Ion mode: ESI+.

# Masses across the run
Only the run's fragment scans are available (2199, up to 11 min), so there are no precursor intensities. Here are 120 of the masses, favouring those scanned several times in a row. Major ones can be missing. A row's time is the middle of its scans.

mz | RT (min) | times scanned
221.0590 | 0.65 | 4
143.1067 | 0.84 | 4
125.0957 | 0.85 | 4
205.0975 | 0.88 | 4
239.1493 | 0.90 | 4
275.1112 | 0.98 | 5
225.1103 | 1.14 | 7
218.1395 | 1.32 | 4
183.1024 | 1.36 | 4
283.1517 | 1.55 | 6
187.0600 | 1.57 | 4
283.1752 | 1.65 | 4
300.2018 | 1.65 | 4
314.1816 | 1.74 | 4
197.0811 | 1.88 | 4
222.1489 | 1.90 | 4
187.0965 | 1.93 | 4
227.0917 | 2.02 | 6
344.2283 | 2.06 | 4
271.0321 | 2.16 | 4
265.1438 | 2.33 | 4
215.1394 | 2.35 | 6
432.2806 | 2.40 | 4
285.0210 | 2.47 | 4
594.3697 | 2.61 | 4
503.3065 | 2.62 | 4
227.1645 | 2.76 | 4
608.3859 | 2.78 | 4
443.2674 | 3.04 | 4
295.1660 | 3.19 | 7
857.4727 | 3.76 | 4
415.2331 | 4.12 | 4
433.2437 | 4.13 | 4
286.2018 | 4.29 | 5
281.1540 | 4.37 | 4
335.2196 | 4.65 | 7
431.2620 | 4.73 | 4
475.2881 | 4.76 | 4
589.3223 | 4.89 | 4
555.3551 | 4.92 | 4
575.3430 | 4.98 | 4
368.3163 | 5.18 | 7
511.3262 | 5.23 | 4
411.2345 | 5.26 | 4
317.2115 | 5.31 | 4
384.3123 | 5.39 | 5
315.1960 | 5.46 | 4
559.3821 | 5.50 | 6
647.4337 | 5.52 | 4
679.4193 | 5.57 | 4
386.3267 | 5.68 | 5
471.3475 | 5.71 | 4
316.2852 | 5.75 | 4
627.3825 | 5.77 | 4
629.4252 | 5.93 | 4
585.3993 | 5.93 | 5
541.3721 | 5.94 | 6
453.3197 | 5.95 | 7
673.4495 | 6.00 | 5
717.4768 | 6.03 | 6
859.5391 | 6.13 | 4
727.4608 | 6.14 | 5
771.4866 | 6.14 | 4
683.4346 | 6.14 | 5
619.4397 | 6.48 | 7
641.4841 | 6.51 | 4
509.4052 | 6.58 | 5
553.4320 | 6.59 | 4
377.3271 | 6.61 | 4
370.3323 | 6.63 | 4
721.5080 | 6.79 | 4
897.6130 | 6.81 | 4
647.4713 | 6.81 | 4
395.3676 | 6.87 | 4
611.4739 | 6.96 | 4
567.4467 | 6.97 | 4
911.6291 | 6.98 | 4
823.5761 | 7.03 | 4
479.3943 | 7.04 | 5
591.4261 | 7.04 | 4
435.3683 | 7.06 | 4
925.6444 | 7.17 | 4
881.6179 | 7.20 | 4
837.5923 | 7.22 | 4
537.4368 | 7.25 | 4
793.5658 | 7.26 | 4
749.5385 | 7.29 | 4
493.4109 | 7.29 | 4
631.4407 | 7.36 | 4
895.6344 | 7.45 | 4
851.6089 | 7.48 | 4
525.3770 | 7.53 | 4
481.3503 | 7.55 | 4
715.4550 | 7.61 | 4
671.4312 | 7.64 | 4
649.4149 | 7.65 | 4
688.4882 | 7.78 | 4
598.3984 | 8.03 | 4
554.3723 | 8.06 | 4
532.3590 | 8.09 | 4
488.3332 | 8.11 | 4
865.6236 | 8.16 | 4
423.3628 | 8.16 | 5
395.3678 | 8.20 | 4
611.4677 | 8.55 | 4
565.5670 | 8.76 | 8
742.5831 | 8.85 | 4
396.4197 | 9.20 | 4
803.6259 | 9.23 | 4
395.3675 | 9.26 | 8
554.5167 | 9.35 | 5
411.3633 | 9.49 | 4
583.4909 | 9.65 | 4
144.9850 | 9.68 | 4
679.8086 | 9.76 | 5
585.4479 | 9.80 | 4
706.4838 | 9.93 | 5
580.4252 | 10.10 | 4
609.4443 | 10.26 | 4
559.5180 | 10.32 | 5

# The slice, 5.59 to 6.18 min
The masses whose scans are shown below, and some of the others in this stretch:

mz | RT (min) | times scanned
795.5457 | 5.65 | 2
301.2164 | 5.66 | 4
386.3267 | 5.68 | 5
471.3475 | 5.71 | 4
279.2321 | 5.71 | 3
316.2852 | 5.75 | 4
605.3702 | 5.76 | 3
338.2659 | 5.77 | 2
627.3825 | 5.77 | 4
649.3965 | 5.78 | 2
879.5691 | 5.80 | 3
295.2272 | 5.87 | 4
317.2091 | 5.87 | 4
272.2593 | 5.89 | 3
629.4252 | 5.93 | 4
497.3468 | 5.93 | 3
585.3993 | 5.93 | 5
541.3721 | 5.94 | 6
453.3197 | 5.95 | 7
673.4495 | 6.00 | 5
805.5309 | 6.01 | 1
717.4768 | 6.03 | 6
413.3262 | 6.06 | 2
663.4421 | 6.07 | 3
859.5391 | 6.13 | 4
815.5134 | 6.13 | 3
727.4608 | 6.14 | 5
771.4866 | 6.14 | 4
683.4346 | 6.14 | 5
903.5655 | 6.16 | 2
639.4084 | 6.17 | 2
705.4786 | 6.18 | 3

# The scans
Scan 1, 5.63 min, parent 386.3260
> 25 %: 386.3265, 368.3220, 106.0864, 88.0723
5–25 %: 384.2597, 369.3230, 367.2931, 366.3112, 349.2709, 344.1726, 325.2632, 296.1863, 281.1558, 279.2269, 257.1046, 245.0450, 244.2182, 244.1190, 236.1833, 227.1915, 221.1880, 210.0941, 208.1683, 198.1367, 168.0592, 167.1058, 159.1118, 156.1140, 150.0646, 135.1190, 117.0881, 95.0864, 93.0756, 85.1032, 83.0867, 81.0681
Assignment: Ion formula probably C22H44NO4+.

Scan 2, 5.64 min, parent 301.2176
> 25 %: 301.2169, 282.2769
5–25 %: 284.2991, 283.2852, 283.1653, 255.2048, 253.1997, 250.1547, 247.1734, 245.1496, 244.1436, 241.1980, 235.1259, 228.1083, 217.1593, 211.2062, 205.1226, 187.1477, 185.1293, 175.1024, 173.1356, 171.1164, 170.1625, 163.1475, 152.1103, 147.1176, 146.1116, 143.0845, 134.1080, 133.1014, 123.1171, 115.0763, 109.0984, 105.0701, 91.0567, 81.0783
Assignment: Ion formula probably C20H29O2+. A better scan would help confirm this.

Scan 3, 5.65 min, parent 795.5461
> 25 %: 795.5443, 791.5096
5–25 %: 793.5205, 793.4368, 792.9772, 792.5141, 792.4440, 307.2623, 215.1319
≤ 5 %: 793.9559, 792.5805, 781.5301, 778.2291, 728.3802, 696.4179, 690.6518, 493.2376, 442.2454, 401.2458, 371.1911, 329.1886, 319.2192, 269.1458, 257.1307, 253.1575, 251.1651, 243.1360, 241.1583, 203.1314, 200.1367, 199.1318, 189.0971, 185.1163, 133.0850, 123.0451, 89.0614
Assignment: Ion formula probably C39H80NaO14+. Another ion of the same compound would help confirm this.

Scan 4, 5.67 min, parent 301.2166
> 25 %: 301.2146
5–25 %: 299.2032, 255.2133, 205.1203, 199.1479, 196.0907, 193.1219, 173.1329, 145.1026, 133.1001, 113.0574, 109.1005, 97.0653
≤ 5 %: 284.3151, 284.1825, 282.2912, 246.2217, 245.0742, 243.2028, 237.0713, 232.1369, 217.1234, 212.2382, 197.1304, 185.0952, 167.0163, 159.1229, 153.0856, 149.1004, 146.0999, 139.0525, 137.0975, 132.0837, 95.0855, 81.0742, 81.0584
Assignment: Ion formula probably C20H29O2+.

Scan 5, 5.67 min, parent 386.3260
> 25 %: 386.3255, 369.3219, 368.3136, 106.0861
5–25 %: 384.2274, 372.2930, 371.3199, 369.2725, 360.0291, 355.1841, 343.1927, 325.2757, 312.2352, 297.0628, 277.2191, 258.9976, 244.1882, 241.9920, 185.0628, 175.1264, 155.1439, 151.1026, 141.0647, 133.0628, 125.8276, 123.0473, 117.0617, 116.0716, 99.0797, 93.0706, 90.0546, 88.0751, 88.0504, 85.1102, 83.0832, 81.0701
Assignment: Composition C22H44NO4+; not identified further.
Peaks: m/z 81.0701 C6H9+; m/z 88.0751 C4H10NO+; m/z 90.0546 C3H8NO2+; m/z 93.0706 C7H9+; m/z 99.0797 C6H11O+; m/z 106.0861 C4H12NO2+; m/z 386.3255 precursor

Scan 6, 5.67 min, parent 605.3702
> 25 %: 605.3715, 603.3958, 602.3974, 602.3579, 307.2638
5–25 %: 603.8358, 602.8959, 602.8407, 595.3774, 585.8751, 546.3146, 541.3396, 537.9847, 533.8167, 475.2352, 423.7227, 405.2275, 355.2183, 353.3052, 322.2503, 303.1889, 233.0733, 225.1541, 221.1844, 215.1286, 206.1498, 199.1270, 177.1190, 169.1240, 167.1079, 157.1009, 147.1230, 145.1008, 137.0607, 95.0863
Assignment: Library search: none. Formula: undetermined. Small ions: 157.1009 C12H13+, 145.1008 C11H13+.

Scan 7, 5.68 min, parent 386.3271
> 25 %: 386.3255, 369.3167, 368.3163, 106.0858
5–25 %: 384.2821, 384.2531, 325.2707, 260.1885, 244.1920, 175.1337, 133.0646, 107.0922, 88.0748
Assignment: Composition C22H44NO4+; not identified further. A better scan would help confirm this.
Peaks: m/z 88.0748 C4H10NO+; m/z 106.0858 C4H12NO2+; m/z 133.0646 C9H9O+; m/z 368.3163 C22H42NO3+; m/z 386.3255 precursor

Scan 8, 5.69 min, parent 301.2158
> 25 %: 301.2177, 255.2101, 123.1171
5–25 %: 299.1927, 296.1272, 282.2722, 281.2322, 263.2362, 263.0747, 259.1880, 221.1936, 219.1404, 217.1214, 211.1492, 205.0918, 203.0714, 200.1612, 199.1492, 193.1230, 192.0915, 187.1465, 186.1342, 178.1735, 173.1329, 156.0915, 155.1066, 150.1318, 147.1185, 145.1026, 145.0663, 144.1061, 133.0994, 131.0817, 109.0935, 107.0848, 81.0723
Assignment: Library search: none. Formula: undetermined. Mass differences fit CH2O2 to 255.2101. Small ions: 173.1329 C13H17+, 155.1066 C9H15O2+, 123.1171 C9H15+, 107.0848 C8H11+.

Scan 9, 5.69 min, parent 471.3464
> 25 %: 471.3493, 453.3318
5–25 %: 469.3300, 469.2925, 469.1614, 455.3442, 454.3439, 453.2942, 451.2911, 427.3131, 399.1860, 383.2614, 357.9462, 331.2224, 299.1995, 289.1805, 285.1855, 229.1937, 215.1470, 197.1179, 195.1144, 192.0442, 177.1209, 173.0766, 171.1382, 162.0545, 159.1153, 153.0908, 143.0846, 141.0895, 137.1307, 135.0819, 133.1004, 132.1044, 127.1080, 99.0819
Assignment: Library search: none. Formula: undetermined. Small ions: 171.1382 C10H19O2+, 143.0846 C11H11+, 133.1004 C10H13+.

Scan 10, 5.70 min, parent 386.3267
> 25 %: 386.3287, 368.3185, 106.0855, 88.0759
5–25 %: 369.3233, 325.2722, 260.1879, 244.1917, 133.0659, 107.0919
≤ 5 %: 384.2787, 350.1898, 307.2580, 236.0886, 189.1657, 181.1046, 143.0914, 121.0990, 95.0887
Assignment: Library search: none. Formula: undetermined. Small ions: 106.0855 C4H12NO2+, 88.0759 C4H10NO+.

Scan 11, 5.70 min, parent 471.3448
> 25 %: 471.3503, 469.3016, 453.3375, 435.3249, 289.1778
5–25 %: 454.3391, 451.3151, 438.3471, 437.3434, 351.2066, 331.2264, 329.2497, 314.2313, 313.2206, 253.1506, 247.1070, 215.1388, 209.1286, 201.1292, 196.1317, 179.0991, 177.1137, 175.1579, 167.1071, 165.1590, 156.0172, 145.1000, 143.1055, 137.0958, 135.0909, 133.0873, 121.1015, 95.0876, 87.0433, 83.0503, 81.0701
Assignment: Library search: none. Formula: undetermined. Small ions: 167.1071 C10H15O2+, 137.0958 C9H13O+, 135.0909 C8H11N2+, 121.1015 C9H13+, 87.0433 C4H7O2+, 81.0701 C6H9+.

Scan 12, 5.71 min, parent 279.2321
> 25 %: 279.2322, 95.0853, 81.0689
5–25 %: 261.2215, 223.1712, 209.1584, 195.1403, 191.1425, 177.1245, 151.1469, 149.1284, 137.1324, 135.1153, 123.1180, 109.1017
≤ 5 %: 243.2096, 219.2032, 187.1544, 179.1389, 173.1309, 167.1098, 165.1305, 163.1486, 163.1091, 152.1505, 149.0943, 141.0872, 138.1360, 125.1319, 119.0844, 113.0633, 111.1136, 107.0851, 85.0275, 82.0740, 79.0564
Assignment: Composition C18H31O2+; not identified further. A better scan would help confirm this.
Peaks: m/z 81.0689 C6H9+; m/z 85.0275 C4H5O2+; m/z 95.0853 C7H11+; m/z 107.0851 C8H11+; m/z 109.1017 C8H13+; m/z 119.0844 C9H11+; m/z 125.1319 C9H17+; m/z 137.1324 C10H17+; m/z 151.1469 C11H19+; m/z 163.1486 C12H19+; m/z 191.1425 C13H19O+; m/z 243.2096 C18H27+; m/z 261.2215 C18H29O+; m/z 279.2322 precursor

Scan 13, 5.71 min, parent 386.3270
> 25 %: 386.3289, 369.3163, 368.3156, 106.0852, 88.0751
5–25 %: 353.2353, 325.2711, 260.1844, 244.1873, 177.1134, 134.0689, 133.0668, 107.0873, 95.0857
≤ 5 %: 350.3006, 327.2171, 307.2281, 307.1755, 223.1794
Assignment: Composition C22H44NO4+; not identified further. A better scan would help confirm this.
Peaks: m/z 88.0751 C4H10NO+; m/z 95.0857 C7H11+; m/z 106.0852 C4H12NO2+; m/z 260.1844 C13H26NO4+; m/z 368.3156 C22H42NO3+; m/z 386.3289 precursor

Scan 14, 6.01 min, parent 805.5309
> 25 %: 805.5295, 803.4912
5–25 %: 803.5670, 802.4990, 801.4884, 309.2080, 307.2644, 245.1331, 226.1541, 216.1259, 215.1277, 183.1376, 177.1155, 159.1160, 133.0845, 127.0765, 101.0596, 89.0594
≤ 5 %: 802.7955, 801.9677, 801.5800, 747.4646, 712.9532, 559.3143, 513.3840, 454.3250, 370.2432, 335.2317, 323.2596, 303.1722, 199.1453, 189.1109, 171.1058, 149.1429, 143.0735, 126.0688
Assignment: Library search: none. Formula: undetermined. Small ions: 159.1160 C12H15+, 101.0596 C5H9O2+, 89.0594 C4H9O2+.

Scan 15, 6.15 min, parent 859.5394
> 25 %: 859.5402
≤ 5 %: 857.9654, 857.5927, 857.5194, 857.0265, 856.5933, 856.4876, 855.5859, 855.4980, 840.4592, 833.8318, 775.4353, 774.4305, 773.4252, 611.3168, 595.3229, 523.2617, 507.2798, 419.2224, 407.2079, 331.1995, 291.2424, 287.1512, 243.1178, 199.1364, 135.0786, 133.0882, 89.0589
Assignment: Ion formula probably C43H80NaO15+. A better scan would help confirm this.

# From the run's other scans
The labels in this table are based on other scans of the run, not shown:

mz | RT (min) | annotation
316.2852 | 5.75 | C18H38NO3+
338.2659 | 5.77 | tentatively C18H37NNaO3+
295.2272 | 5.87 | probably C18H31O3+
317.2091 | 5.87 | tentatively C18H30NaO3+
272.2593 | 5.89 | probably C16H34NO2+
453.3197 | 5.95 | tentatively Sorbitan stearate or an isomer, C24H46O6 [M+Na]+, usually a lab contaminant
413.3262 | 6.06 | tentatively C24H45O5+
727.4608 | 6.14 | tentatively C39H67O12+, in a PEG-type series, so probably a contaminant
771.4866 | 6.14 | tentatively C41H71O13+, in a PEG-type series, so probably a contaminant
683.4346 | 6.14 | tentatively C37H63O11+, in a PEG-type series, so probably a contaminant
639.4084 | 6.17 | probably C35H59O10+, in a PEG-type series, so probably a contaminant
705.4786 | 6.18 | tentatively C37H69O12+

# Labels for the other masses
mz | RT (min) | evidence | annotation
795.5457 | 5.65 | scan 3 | tentatively C39H80NaO14+
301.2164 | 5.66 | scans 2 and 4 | tentatively C20H29O2+
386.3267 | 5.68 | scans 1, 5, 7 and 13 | tentatively C22H44NO4+
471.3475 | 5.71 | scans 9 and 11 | not assigned
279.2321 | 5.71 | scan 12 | probably C18H31O2+
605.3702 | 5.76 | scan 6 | not assigned
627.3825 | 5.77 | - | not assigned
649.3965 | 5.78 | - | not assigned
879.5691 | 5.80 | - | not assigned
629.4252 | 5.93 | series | likely an ethoxylated polymer, in a series 44.026 Da apart in neutral mass
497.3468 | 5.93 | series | likely an ethoxylated polymer, in a series 44.026 Da apart in neutral mass
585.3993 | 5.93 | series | likely an ethoxylated polymer, in a series 44.026 Da apart in neutral mass
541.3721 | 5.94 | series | likely an ethoxylated polymer, in a series 44.026 Da apart in neutral mass
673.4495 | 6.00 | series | likely an ethoxylated polymer, in a series 44.026 Da apart in neutral mass
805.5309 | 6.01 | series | likely an ethoxylated polymer, in a series 44.026 Da apart in neutral mass
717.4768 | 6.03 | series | likely an ethoxylated polymer, in a series 44.026 Da apart in neutral mass
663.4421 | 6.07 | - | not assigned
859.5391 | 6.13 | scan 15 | tentatively C43H80NaO15+, in a PEG-type series, so probably a contaminant
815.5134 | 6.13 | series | likely an ethoxylated polymer, in a series 44.026 Da apart in neutral mass
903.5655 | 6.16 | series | likely an ethoxylated polymer, in a series 44.026 Da apart in neutral mass